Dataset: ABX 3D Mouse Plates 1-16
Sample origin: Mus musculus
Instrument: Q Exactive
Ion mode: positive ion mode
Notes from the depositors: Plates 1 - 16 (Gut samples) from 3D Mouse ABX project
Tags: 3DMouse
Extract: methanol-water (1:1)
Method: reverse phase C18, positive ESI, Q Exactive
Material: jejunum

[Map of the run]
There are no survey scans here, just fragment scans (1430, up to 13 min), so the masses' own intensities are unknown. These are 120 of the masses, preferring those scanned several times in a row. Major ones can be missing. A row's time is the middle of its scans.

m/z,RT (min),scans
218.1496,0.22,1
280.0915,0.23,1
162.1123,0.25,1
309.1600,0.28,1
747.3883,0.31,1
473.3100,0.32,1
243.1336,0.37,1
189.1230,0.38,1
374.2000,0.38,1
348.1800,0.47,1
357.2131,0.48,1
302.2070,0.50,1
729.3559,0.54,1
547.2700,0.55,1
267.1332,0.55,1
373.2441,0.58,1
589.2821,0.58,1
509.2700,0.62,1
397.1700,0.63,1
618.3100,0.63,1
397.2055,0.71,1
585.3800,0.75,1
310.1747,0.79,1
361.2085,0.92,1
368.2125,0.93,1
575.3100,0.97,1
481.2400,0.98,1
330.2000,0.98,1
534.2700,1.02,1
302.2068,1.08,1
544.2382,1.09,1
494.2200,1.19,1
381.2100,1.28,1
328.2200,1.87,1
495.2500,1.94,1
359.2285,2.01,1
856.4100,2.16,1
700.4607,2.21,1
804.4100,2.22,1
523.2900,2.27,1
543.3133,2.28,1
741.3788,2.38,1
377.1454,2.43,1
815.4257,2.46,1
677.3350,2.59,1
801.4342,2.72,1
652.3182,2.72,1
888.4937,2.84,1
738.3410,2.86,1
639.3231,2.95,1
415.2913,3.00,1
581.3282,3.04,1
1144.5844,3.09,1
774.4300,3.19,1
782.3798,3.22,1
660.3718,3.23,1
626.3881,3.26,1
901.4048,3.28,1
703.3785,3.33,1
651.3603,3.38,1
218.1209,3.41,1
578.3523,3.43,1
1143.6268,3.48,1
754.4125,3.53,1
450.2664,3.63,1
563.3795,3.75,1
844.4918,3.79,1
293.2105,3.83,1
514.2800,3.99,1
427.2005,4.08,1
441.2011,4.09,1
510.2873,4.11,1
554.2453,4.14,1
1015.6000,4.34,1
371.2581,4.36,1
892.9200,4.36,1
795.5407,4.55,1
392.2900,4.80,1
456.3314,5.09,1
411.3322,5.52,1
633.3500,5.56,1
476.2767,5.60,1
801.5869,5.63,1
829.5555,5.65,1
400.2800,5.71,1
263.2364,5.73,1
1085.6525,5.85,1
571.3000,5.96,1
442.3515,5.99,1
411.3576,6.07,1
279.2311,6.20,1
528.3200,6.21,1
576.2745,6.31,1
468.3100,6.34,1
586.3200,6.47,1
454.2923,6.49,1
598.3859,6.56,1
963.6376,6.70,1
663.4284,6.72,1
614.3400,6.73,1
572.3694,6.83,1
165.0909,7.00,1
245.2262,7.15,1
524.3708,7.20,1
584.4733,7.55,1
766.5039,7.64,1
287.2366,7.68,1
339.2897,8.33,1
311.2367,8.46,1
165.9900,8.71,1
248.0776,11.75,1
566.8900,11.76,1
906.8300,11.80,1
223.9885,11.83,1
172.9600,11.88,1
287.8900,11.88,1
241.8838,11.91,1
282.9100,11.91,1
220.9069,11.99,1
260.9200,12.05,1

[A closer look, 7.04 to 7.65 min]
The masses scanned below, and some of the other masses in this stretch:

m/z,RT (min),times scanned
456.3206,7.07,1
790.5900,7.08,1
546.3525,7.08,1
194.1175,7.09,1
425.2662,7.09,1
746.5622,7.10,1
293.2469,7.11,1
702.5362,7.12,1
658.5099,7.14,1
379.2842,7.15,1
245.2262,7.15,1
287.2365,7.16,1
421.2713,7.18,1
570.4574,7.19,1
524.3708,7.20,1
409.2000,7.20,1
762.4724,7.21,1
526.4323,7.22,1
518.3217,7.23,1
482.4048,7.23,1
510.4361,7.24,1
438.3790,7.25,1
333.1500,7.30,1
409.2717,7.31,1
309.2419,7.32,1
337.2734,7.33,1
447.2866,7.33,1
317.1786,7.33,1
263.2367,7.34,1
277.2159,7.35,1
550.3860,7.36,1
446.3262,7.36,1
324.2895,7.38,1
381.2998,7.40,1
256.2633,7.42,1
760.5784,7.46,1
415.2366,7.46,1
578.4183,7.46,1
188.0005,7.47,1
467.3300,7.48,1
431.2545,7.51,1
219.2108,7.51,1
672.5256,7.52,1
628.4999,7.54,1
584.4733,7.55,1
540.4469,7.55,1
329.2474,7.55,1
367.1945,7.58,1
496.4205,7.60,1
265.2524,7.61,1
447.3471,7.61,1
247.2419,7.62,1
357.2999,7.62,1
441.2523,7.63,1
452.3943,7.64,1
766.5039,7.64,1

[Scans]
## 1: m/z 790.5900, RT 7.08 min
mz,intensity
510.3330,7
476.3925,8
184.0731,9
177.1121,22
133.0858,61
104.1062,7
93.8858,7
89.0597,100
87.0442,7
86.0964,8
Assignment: Ion formula probably C39H84NO14+. Confidence 0.58.
Chance of each structure for C39H80O14 [M+NH4]+:
  CCCCCCCCCCCCCOCCOCCOCCOCCOCCOCCOCCOCCOCCOCCOCCOCCOCCO, p=0.47
  none of these, p=0.53
Annotated peaks:
  177.1121: C8H17O4+
  133.0858: C6H13O3+
  89.0597: C4H9O2+
  87.0442: C4H7O2+

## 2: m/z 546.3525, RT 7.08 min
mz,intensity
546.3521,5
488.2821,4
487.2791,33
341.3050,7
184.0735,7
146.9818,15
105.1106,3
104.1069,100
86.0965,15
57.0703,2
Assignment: Likely formula C26H54NO7P ([M+Na]+, ion C26H54NNaO7P+). Confidence 0.99. Likely class: Glycerophospholipids.
Annotated peaks:
  546.3521: C26H54NNaO7P+ (precursor)
  487.2791: C23H45NaO7P+
  341.3050: C21H41O3+
  146.9818: C2H5NaO4P+
  104.1069: C5H14NO+
  86.0965: C5H12N+

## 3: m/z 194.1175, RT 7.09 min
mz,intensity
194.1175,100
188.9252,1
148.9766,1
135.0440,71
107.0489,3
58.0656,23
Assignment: [M]+ of C11H16NO2; best candidate, uncertain: (4-carboxyphenyl)methyl-trimethylazanium, C[N+](C)(C)Cc1ccc(C(=O)O)cc1. Confidence 0.58.
Chance of each structure for C11H16NO2 [M]+:
  (4-carboxyphenyl)methyl-trimethylazanium, C[N+](C)(C)Cc1ccc(C(=O)O)cc1, p=0.58
  (3-carboxyphenyl)methyl-trimethylazanium, C[N+](C)(C)Cc1cccc(C(=O)O)c1, p=0.06
  none of these, p=0.36
Annotated peaks:
  194.1175: C11H16NO2+ (precursor)
  135.0440: C8H7O2+
  107.0489: C7H7O+
  58.0656: C3H8N+

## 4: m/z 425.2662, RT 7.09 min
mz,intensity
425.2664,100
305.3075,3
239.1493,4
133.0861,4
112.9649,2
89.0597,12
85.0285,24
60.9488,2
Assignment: Ion formula probably C20H42O7P+. This scan alone may not settle the call. Confidence 0.70.
Chance of each structure:
  CCCCCCCCCCCCOCCOCCOCCOCCOP(=O)(O)O as [M+H-H2O]+, p=0.15
  2-(2-phosphonooxyethoxy)ethyl hexadecanoate, CCCCCCCCCCCCCCCC(=O)OCCOCCOP(=O)(O)O as [M+H]+, p=0.03
  none of these, p=0.82
Annotated peaks:
  425.2664: C20H42O7P+ (precursor)
  133.0861: C6H13O3+
  89.0597: C4H9O2+
  85.0285: C4H5O2+

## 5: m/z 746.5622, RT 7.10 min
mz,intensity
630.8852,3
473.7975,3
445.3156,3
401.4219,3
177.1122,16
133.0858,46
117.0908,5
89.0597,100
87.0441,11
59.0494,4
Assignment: Likely formula C37H76O13 ([M+NH4]+, ion C37H80NO13+). Confidence 0.88. Likely class: Organooxygen compounds.
Chance of each structure for C37H76O13 [M+NH4]+:
  CCCCCCCCCCCCCOCCOCCOCCOCCOCCOCCOCCOCCOCCOCCOCCOCCO, p=0.46
  CC(C)CCCCCCCCCCOCCOCCOCCOCCOCCOCCOCCOCCOCCOCCOCCOCCO, p=0.04
  none of these, p=0.50
Annotated peaks:
  177.1122: C8H17O4+
  133.0858: C6H13O3+
  117.0908: C6H13O2+
  89.0597: C4H9O2+
  87.0441: C4H7O2+

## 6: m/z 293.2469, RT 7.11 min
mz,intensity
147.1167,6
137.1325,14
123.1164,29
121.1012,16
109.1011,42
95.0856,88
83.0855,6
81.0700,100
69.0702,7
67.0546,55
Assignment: Tentatively the lipid FA 18:3 methyl ester (C19H32O2, [M+H]+). Confidence 0.58.
Annotated peaks:
  147.1167: C11H15+
  137.1325: C10H17+
  123.1164: C9H15+
  121.1012: C9H13+
  109.1011: C8H13+
  95.0856: C7H11+
  83.0855: C6H11+
  81.0700: C6H9+
  69.0702: C5H9+
  67.0546: C5H7+

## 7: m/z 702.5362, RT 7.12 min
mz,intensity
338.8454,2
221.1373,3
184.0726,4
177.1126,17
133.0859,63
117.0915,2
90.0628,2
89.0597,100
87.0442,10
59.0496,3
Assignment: Ion formula probably C35H76NO12+. Confidence 0.58.
Chance of each structure for C35H72O12 [M+NH4]+:
  CCCCCCCCCCCCCOCCOCCOCCOCCOCCOCCOCCOCCOCCOCCOCCO, p=0.41
  none of these, p=0.59
Annotated peaks:
  177.1126: C8H17O4+
  133.0859: C6H13O3+
  89.0597: C4H9O2+
  87.0442: C4H7O2+

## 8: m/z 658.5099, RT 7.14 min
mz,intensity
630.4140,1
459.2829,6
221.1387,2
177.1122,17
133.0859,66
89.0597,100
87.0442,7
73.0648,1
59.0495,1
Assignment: Likely formula C33H68O11 ([M+NH4]+, ion C33H72NO11+). Confidence 0.78. Likely class: Organooxygen compounds.
Chance of each structure for C33H68O11 [M+NH4]+:
  C13-Alcohol-10-ethoxylate, CCCCCCCCCCCCCOCCOCCOCCOCCOCCOCCOCCOCCOCCOCCO, p=0.23
  CCCCCCCCCCCC(C)OCCOCCOCCOCCOCCOCCOCCOCCOCCOCCO, p=0.20
  CC(C)CCCCCCCCCCOCCOCCOCCOCCOCCOCCOCCOCCOCCOCCO, p=0.05
  none of these, p=0.52
Annotated peaks:
  177.1122: C8H17O4+
  133.0859: C6H13O3+
  89.0597: C4H9O2+
  87.0442: C4H7O2+

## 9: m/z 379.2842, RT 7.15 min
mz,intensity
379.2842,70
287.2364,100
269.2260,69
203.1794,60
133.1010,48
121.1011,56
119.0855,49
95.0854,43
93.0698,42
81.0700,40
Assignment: Likely formula C23H38O4 ([M+H]+, ion C23H39O4+). Confidence 0.99. Likely class: Glycerolipids.
Annotated peaks:
  379.2842: C23H39O4+ (precursor)
  287.2364: C20H31O+
  269.2260: C20H29+
  203.1794: C15H23+
  133.1010: C10H13+
  121.1011: C9H13+
  119.0855: C9H11+
  95.0854: C7H11+
  93.0698: C7H9+
  81.0700: C6H9+

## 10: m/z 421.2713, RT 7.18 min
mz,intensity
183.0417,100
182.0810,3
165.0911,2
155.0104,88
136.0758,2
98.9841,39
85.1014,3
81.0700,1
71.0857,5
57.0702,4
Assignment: Ion formula probably C21H42O6P+. Confidence 0.58.
Annotated peaks:
  183.0417: C5H12O5P+
  155.0104: C3H8O5P+
  98.9841: H4O4P+
  71.0857: C5H11+
  57.0702: C4H9+

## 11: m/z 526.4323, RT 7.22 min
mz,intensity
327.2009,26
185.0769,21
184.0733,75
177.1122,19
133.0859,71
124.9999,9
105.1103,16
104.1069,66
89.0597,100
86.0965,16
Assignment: Small ions: 133.0859 C6H13O3+, 104.1069 C5H14NO+, 89.0597 C4H9O2+, 86.0965 C5H12N+. Often a marker: 133.0859 (polyethylene glycol unit), 104.1069 (choline), 89.0597 (polyethylene glycol unit); isomers are possible. Formula: undetermined. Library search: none.

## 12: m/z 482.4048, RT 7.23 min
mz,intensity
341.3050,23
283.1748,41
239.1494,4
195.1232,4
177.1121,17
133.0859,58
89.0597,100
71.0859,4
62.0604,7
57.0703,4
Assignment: Likely formula C25H52O7 ([M+NH4]+, ion C25H56NO7+). Confidence 0.87. Likely class: Organooxygen compounds.
Chance of each structure for C25H52O7 [M+NH4]+:
  CCCCCCCCCCCCCOCCOCCOCCOCCOCCOCCO, p=0.27
  CCCCCCCCCCCC(C)OCCOCCOCCOCCOCCOCCO (in silico), p=0.08
  none of these, p=0.65
Annotated peaks:
  283.1748: C12H27O7+

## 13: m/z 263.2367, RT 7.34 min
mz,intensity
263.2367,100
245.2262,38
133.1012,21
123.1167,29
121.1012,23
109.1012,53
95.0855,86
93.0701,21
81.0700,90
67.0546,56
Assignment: Ion formula C18H31O+; adduct and structure open. Confidence 1.00. Likely class: Fatty Acyls.
Annotated peaks:
  263.2367: C18H31O+ (precursor)
  245.2262: C18H29+
  133.1012: C10H13+
  123.1167: C9H15+
  121.1012: C9H13+
  109.1012: C8H13+
  95.0855: C7H11+
  93.0701: C7H9+
  81.0700: C6H9+
  67.0546: C5H7+

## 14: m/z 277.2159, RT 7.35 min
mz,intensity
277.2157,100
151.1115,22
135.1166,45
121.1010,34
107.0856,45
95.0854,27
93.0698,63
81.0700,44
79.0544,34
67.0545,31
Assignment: Ion formula C18H29O2+; adduct and structure open. May be an in-source fragment. Confidence 1.00.
Annotated peaks:
  277.2157: C18H29O2+ (precursor)
  151.1115: C10H15O+
  135.1166: C10H15+
  121.1010: C9H13+
  107.0856: C8H11+
  95.0854: C7H11+
  93.0698: C7H9+
  81.0700: C6H9+
  79.0544: C6H7+
  67.0545: C5H7+

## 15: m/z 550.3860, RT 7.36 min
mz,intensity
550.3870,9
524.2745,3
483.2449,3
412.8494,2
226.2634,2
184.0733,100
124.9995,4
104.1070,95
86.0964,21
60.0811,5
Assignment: [M+H]+ of LPC 20:1, C28H56NO7P (rule-based lipid annotation). Double-bond position and branching are not determined.
Annotated peaks:
  550.3870: C28H57NO7P+ (precursor)
  184.0733: C5H15NO4P+
  104.1070: C5H14NO+
  86.0964: C5H12N+
  60.0811: C3H10N+

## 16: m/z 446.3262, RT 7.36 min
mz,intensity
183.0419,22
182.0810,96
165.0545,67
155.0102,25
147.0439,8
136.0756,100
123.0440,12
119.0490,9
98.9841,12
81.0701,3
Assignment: Ion formula C27H44NO4+; adduct and structure open. Confidence 1.00. Likely class: Carboxylic acids and derivatives.
Annotated peaks:
  182.0810: C9H12NO3+
  165.0545: C9H9O3+
  147.0439: C9H7O2+
  136.0756: C8H10NO+
  123.0440: C7H7O2+
  119.0490: C8H7O+

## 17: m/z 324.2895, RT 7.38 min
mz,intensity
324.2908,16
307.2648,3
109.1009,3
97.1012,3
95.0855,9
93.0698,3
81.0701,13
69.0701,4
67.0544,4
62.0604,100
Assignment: [M+H]+ of NAE 18:2, C20H37NO2. Confidence 0.98.
Annotated peaks:
  324.2908: C20H38NO2+ (precursor)
  95.0855: C7H11+
  81.0701: C6H9+
  67.0544: C5H7+
  62.0604: C2H8NO+

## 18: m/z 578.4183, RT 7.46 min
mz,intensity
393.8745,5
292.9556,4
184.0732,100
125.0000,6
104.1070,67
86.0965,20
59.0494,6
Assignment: Level 3: LPC 22:1 | C30H60NO7P | [M+H]+.
Annotated peaks:
  184.0732: C5H15NO4P+
  125.0000: C2H6O4P+
  104.1070: C5H14NO+
  86.0965: C5H12N+
  59.0494: C3H7O+

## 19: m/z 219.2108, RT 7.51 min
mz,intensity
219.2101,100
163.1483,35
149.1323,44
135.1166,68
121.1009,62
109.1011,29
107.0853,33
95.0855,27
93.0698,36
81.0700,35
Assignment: Ion formula C16H27+; adduct and structure open. Confidence 1.00.
Annotated peaks:
  219.2101: C16H27+ (precursor)
  163.1483: C12H19+
  149.1323: C11H17+
  135.1166: C10H15+
  121.1009: C9H13+
  109.1011: C8H13+
  107.0853: C8H11+
  95.0855: C7H11+
  93.0698: C7H9+
  81.0700: C6H9+

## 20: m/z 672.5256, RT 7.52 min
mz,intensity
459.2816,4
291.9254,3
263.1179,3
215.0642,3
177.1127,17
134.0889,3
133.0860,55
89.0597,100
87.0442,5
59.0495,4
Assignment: Likely formula C34H70O11 ([M+NH4]+, ion C34H74NO11+). Confidence 0.91. Likely class: Organooxygen compounds.
Chance of each structure for C34H70O11 [M+NH4]+:
  CCCCCCCCCCCCCCOCCOCCOCCOCCOCCOCCOCCOCCOCCOCCO, p=0.28
  CCCCCCCCCCCCC(C)OCCOCCOCCOCCOCCOCCOCCOCCOCCOCCO (in silico), p=0.05
  none of these, p=0.67
Annotated peaks:
  177.1127: C8H17O4+
  133.0860: C6H13O3+
  89.0597: C4H9O2+
  87.0442: C4H7O2+
  59.0495: C3H7O+

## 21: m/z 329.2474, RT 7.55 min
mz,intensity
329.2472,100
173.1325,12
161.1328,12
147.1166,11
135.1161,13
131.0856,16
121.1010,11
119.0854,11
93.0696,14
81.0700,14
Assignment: Ion formula C22H33O2+; adduct and structure open. Confidence 1.00.
Annotated peaks:
  329.2472: C22H33O2+ (precursor)
  173.1325: C13H17+
  161.1328: C12H17+
  147.1166: C11H15+
  135.1161: C10H15+
  131.0856: C10H11+
  121.1010: C9H13+
  119.0854: C9H11+
  93.0696: C7H9+
  81.0700: C6H9+

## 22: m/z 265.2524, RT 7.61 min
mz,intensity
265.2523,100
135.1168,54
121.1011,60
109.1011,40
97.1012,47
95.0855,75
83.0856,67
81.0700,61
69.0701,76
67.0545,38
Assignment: Ion formula C18H33O+; adduct and structure open. Confidence 1.00. Likely class: Fatty Acyls.
Annotated peaks:
  265.2523: C18H33O+ (precursor)
  135.1168: C10H15+
  121.1011: C9H13+
  109.1011: C8H13+
  97.1012: C7H13+
  95.0855: C7H11+
  83.0856: C6H11+
  81.0700: C6H9+
  69.0701: C5H9+
  67.0545: C5H7+

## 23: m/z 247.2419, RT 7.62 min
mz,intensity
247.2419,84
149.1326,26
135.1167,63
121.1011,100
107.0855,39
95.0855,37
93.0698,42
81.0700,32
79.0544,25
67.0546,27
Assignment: Ion formula C18H31+; adduct and structure open. Confidence 1.00.
Annotated peaks:
  247.2419: C18H31+ (precursor)
  149.1326: C11H17+
  135.1167: C10H15+
  121.1011: C9H13+
  107.0855: C8H11+
  95.0855: C7H11+
  93.0698: C7H9+
  81.0700: C6H9+
  79.0544: C6H7+
  67.0546: C5H7+

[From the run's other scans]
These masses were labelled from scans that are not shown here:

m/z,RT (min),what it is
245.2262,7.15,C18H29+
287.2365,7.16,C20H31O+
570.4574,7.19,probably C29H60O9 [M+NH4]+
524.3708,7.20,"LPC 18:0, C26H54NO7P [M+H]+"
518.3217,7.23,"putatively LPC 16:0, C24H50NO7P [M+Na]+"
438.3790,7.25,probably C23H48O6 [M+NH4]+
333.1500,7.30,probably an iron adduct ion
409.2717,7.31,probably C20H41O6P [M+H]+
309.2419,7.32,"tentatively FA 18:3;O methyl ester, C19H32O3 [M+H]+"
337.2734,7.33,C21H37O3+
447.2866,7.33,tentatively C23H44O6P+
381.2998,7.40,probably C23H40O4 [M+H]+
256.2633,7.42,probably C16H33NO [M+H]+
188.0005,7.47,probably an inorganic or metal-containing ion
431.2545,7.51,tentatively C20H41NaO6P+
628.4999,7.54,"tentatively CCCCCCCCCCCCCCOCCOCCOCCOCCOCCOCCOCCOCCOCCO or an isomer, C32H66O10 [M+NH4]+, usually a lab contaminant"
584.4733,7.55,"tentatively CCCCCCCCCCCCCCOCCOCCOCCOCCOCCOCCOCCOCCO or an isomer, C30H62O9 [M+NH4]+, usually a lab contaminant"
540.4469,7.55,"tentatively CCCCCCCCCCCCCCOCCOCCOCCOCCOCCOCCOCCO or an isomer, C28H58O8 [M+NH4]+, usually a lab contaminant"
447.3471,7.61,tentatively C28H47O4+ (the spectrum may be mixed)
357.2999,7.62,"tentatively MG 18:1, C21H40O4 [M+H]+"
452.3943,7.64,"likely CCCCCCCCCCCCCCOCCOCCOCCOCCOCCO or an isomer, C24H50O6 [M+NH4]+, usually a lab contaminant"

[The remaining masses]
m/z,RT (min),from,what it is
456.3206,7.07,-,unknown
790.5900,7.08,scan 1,tentatively C39H84NO14+
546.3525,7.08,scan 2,probably C26H54NO7P [M+Na]+
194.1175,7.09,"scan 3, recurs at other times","tentatively (4-carboxyphenyl)methyl-trimethylazanium, C11H16NO2 [M]+, usually a lab contaminant (perhaps background, or a peak's tail)"
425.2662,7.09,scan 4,tentatively C20H42O7P+
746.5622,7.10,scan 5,probably C37H76O13 [M+NH4]+
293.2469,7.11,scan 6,"tentatively FA 18:3 methyl ester, C19H32O2 [M+H]+"
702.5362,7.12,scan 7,tentatively C35H76NO12+
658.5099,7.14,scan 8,probably C33H68O11 [M+NH4]+
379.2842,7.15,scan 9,probably C23H38O4 [M+H]+
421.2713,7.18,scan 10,tentatively C21H42O6P+
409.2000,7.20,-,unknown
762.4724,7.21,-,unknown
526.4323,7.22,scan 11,unknown
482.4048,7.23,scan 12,probably C25H52O7 [M+NH4]+
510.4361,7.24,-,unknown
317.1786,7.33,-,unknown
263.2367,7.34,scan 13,C18H31O+
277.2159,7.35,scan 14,C18H29O2+
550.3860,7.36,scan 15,"LPC 20:1, C28H56NO7P [M+H]+"
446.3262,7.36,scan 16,C27H44NO4+
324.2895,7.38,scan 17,"NAE 18:2, C20H37NO2 [M+H]+"
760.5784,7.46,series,"probably an ethoxylated polymer, in a series 44.026 Da apart in neutral mass"
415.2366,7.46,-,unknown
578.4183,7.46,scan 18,"LPC 22:1, C30H60NO7P [M+H]+"
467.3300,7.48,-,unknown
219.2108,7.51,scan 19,C16H27+
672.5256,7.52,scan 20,"probably C34H70O11 [M+NH4]+, in a PEG-type series, so probably a contaminant"
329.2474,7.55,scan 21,C22H33O2+
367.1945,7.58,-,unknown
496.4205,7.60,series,"probably an ethoxylated polymer, in a series 44.026 Da apart in neutral mass"
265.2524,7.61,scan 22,C18H33O+
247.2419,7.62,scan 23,C18H31+
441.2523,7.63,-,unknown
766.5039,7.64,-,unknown